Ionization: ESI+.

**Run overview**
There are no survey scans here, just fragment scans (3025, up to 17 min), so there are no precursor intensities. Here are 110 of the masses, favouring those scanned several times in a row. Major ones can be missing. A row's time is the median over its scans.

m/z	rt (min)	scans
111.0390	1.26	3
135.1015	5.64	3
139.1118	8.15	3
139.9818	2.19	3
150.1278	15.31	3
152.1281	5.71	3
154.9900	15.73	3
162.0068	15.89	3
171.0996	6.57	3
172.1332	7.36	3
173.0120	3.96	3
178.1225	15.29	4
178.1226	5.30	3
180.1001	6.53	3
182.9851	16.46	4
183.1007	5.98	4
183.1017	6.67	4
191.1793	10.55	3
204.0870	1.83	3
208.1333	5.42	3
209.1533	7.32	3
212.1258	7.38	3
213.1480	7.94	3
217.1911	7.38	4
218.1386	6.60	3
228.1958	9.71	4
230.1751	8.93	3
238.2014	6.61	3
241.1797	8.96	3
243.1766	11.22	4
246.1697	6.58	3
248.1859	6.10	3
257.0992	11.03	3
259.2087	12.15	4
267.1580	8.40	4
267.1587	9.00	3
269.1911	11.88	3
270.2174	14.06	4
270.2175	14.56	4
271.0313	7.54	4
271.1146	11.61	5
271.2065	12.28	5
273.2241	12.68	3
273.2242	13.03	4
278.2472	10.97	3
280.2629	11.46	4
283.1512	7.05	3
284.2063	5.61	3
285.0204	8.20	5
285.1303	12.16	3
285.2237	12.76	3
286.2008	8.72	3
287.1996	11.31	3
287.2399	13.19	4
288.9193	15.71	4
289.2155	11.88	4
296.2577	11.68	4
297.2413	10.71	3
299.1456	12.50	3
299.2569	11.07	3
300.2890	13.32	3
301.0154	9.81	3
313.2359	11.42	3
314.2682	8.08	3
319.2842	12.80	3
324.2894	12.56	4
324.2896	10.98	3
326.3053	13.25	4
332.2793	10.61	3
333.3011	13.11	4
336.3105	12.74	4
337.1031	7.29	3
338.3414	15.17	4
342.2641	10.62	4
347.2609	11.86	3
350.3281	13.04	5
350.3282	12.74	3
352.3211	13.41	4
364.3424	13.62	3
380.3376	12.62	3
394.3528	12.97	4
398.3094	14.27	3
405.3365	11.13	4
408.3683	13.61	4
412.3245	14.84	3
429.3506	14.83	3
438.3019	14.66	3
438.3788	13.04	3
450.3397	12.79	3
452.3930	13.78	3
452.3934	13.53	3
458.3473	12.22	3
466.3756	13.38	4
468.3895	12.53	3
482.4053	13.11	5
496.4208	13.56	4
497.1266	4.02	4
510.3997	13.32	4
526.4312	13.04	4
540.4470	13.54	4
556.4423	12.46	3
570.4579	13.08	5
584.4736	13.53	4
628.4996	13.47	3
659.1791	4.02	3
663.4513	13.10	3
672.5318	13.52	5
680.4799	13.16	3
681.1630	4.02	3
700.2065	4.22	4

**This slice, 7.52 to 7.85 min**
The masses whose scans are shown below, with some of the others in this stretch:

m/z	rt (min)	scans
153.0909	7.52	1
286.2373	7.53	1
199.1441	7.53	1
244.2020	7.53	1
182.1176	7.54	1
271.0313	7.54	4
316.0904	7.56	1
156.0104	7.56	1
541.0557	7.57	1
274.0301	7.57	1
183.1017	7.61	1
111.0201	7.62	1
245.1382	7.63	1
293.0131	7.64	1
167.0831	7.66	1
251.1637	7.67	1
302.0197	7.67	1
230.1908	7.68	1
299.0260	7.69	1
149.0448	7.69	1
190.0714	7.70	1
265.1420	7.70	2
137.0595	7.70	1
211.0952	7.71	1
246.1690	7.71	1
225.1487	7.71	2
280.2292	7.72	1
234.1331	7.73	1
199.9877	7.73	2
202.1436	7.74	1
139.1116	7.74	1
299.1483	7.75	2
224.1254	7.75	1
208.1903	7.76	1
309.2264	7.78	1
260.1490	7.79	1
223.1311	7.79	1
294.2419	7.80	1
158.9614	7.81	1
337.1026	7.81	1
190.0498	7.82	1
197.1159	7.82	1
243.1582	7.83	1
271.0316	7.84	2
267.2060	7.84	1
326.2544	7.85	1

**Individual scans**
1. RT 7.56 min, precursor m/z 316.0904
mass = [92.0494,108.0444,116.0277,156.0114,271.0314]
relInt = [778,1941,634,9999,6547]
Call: Precursor loses C2H7N to 271.0314. By mass alone: 92.0494 C6H6N+. Formula candidates: C13H13F3N3O3+, score 0.25.

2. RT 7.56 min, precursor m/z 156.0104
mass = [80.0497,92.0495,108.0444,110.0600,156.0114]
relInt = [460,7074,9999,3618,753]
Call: Fragments: 108.0444 C6H6NO+, 92.0495 C6H6N+. [M+H-H2O]+ of C6H7NO3S; best candidate, uncertain: Sulfanilic acid, Nc1ccc(S(=O)(=O)O)cc1. Confidence 0.55. Likely class: Benzene and substituted derivatives.
Structure candidates for C6H7NO3S [M+H-H2O]+, most likely first: 0.55 Sulfanilic acid, Nc1ccc(S(=O)(=O)O)cc1 | 0.45 other

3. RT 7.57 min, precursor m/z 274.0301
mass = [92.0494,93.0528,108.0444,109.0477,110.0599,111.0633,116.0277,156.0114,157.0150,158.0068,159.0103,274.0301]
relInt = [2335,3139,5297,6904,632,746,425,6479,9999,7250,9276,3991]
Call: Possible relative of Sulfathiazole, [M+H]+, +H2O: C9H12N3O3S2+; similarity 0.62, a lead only.

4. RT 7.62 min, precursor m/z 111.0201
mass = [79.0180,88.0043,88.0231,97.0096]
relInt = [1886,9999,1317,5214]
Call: Best ion formula, uncertain: C2H8O3P+. Possibly formed in the source. Some main peaks are unassigned, so the spectrum may be mixed.

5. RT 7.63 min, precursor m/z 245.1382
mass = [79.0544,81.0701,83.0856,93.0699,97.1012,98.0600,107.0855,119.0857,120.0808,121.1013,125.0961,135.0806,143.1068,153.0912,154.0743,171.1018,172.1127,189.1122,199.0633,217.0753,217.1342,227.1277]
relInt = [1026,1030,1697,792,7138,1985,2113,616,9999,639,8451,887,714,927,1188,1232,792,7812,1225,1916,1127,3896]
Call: Precursor loses H2O to 227.1277, C3H9NO2 to 154.0743, C6H10O5 to 83.0856. By mass alone: 120.0808 C8H10N+, 107.0855 C8H11+, 97.1012 C7H13+, 83.0856 C6H11+, 81.0701 C6H9+. Commonly read as 120.0808 (phenylalanine immonium), though other structures fit.

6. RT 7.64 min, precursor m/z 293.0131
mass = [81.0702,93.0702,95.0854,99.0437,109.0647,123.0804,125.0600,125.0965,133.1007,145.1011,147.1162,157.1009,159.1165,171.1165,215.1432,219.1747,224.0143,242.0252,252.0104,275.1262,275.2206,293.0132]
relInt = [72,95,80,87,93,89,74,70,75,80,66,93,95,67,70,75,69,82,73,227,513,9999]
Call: Ion formula C9H10N4NaO2S2+; adduct and structure open. Another ion of the same compound would help confirm this.

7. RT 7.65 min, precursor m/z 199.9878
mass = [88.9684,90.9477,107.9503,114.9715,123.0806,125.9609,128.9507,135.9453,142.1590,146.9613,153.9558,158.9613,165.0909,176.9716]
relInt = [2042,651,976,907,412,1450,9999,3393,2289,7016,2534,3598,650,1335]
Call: Reads as inorganic or metal-containing ion. Confidence 0.80.

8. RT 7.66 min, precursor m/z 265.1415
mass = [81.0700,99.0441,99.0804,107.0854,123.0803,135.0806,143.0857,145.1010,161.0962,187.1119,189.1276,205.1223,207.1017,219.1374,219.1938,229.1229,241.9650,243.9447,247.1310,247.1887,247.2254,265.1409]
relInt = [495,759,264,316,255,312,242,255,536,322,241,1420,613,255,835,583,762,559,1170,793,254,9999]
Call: Precursor loses H2O to 247.1310, CH2O2 to 219.1374. Best ion formula, uncertain: C13H22NaO4+. A better scan would help confirm this. Confidence 0.65.

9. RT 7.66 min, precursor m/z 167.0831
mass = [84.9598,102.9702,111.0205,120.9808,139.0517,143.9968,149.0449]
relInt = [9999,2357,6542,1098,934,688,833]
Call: Precursor loses C4H8 to 111.0205. Peaks explained: 139.0517 C4H12O3P+, 111.0205 C2H8O3P+. Likely formula C6H15O3P ([M+H]+, ion C6H16O3P+). Some main peaks are unassigned, so the spectrum may be mixed.

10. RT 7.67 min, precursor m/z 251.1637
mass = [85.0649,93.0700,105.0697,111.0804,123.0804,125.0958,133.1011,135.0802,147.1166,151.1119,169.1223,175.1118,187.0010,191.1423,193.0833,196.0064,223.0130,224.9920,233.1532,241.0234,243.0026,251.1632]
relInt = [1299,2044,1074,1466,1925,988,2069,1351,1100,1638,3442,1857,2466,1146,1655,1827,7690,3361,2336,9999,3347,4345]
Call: Precursor loses H2O to 233.1532, C2H4O2 to 191.1423. Best ion formula, uncertain: C15H23O3+.

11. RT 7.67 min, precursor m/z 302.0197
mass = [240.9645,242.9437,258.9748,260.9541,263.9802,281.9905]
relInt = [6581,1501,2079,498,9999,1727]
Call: Reads as inorganic or metal-containing ion. Confidence 0.80.

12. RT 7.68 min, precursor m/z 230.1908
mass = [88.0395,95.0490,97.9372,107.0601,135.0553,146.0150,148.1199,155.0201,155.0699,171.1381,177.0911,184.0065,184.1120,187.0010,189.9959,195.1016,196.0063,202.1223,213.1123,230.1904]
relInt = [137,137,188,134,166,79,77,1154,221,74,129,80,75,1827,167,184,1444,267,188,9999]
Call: Not annotated.

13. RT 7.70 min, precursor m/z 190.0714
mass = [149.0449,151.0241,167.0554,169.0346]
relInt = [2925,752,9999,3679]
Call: Reads as siloxane background ion. Confidence 0.95.

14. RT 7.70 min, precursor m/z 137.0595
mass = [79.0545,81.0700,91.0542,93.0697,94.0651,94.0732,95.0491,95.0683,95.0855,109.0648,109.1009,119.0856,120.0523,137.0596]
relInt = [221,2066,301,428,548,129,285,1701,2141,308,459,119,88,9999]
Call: Precursor loses CO to 109.0648, C2H2O to 95.0491, CO2 to 93.0697, CH2O2 to 91.0542. Assigned ions: 109.0648 C7H9O+, 95.0491 C6H7O+, 93.0697 C7H9+, 91.0542 C7H7+, 81.0700 C6H9+, 79.0545 C6H7+. Ion formula C8H9O2+; adduct and structure open.

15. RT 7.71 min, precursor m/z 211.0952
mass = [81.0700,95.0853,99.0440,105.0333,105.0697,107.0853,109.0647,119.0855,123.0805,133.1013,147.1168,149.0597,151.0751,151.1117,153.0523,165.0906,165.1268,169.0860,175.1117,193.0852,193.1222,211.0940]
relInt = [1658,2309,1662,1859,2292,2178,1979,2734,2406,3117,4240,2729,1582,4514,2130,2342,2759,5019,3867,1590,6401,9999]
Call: Precursor loses H2O to 193.0852, CH2O2 to 165.0906, C2H4O2 to 151.0751. By mass alone: 133.1013 C10H13+, 119.0855 C9H11+, 107.0853 C8H11+, 105.0697 C8H9+, 95.0853 C7H11+.

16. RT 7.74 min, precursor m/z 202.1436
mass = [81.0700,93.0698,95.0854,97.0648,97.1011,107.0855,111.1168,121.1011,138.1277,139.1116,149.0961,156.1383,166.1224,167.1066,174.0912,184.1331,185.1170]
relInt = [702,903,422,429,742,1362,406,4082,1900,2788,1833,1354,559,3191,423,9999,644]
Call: Precursor loses H2O to 184.1331, H2O + NH3 to 167.1066, CH2O2 to 156.1383, CH2O2 + H2O to 138.1277. Assigned product ions: 184.1331 C10H18NO2+, 167.1066 C10H15O2+, 149.0961 C10H13O+, 139.1116 C9H15O+, 138.1277 C9H16N+, 121.1011 C9H13+. [M+H]+ of C10H19NO3; best candidate, uncertain: 10-amino-10-oxodecanoic acid, NC(=O)CCCCCCCCC(=O)O. Confidence 0.62.
Structure candidates for C10H19NO3 [M+H]+, most likely first: 0.62 10-amino-10-oxodecanoic acid, NC(=O)CCCCCCCCC(=O)O | 0.08 8-amino-3,6-dimethyl-8-oxooctanoic acid, CC(CCC(C)CC(=O)O)CC(N)=O | 0.30 other

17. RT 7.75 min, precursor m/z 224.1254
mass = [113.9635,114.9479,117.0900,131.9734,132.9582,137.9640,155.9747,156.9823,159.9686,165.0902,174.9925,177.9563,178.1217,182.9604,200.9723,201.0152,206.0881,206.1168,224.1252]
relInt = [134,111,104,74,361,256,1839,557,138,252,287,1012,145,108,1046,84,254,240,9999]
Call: Appears at about the same time as scan 16, and together they fit one molecule, C10H19NO3, as [M+H]+ there and [M+Na]+ here. Without that clue: Reads as inorganic or metal-containing ion. A better scan would help confirm this. Confidence 0.78.

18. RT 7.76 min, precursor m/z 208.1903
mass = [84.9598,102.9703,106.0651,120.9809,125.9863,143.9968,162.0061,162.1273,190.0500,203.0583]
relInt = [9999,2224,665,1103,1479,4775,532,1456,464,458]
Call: Best ion formula, uncertain: C10H26NO3+. This spectrum alone may not be enough to confirm it. Some main peaks are unassigned, so the spectrum may be mixed.

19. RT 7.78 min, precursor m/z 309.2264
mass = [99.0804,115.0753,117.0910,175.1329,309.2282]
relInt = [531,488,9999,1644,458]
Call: Fragment formulas: 175.1329 C9H19O3+, 117.0910 C6H13O2+, 115.0753 C6H11O2+, 99.0804 C6H11O+. Tentatively PPG (5), CC(O)COC(C)COC(C)COC(C)COC(C)CO or a related isomer (C15H32O6, [M+H]+). Confidence 0.51. Likely class: Organooxygen compounds.
Structure candidates for C15H32O6 [M+H]+, most likely first: 0.20 PPG (5), CC(O)COC(C)COC(C)COC(C)COC(C)CO | 0.10 OCCCOCCCOCCCOCCCOCCCO | 0.08 CC(O)COCC(C)OC(C)COCC(C)OC(C)CO | 0.05 CC(O)COC(C)COCC(C)OCC(C)OCC(C)O | 0.03 CC(O)COCC(C)OCC(C)OCC(C)OCC(C)O (in silico) | 0.54 other

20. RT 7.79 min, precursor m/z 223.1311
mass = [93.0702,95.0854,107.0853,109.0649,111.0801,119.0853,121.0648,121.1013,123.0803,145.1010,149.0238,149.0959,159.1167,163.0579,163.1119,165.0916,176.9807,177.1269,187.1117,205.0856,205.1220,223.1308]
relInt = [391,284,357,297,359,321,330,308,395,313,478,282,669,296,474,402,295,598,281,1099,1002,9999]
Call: Precursor loses CH2O2 to 177.1269. By mass alone: 159.1167 C12H15+, 145.1010 C11H13+, 121.1013 C9H13+, 119.0853 C9H11+, 107.0853 C8H11+.

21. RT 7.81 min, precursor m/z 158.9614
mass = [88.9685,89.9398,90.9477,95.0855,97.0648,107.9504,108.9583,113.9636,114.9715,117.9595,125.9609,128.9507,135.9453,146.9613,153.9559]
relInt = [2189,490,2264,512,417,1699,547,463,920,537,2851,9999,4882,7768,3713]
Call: Reads as salt cluster ion. Confidence 0.80.

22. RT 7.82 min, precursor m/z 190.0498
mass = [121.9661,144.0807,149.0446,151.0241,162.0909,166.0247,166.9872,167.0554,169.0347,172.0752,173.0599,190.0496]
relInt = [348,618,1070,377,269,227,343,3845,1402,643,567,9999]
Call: Ion formula C10H8NO3+; adduct and structure open.

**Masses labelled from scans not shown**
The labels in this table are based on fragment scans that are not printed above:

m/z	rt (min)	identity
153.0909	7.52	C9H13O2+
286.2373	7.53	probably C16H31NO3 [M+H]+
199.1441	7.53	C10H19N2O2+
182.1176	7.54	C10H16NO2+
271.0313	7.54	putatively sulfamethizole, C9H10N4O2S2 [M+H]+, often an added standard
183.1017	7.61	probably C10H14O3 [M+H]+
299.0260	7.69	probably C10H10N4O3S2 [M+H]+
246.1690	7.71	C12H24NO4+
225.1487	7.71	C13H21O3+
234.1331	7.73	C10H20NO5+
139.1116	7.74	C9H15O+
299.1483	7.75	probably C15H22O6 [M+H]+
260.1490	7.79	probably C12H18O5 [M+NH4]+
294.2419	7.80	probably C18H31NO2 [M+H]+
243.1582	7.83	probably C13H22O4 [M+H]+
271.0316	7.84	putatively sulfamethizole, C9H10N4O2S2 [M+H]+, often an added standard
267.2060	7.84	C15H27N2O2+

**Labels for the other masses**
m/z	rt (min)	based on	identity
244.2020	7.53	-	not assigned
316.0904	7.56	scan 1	not assigned
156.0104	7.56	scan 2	tentatively Sulfanilic acid, C6H7NO3S [M+H-H2O]+, usually a lab contaminant
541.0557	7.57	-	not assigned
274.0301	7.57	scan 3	not assigned
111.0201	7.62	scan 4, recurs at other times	tentatively C2H8O3P+ (the spectrum may be mixed) (perhaps background, or a peak's tail)
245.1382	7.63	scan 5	not assigned
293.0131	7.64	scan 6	probably C9H10N4NaO2S2+
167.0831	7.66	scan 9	probably C6H15O3P [M+H]+ (the spectrum may be mixed)
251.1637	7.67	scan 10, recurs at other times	tentatively C15H23O3+ (perhaps background, or a peak's tail)
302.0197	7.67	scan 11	probably an inorganic or metal-containing ion
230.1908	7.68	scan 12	not assigned
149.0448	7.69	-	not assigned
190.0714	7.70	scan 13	probably a siloxane background ion
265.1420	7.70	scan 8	tentatively C13H22NaO4+
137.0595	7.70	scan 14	probably C8H9O2+
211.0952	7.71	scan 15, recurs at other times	not assigned (perhaps background, or a peak's tail)
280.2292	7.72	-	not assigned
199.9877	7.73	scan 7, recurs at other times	probably an inorganic or metal-containing ion (perhaps background, or a peak's tail)
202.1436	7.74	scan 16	tentatively 10-amino-10-oxodecanoic acid, C10H19NO3 [M+H]+
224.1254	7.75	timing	probably [M+Na]+ of the molecule that gives 202.1436 (tentatively 10-amino-10-oxodecanoic acid)
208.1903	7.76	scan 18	tentatively C10H26NO3+ (the spectrum may be mixed)
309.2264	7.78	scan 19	tentatively PPG (5) or an isomer, C15H32O6 [M+H]+, usually a lab contaminant
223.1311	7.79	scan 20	not assigned
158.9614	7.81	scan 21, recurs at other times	probably a salt cluster ion (perhaps background, or a peak's tail)
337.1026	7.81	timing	probably [M+K]+ of the molecule that gives 299.1483 (C15H22O6)
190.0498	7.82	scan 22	probably C10H8NO3+
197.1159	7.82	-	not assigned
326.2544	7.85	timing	probably [M+NH4]+ of the molecule that gives 309.2264 (tentatively PPG (5) or an isomer), usually a lab contaminant

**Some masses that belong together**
- At 7.74 min, 2 masses probably come from one molecule, tentatively 10-amino-10-oxodecanoic acid (C10H19NO3): 202.1436 [M+H]+ and 224.1254 [M+Na]+.
- At 7.75 min, 2 masses probably come from one molecule, C15H22O6: 299.1483 [M+H]+ and 337.1026 [M+K]+.
- At 7.78 min, 2 masses probably come from one molecule, tentatively PPG (5) or an isomer (C15H32O6), usually a lab contaminant: 309.2264 [M+H]+ and 326.2544 [M+NH4]+.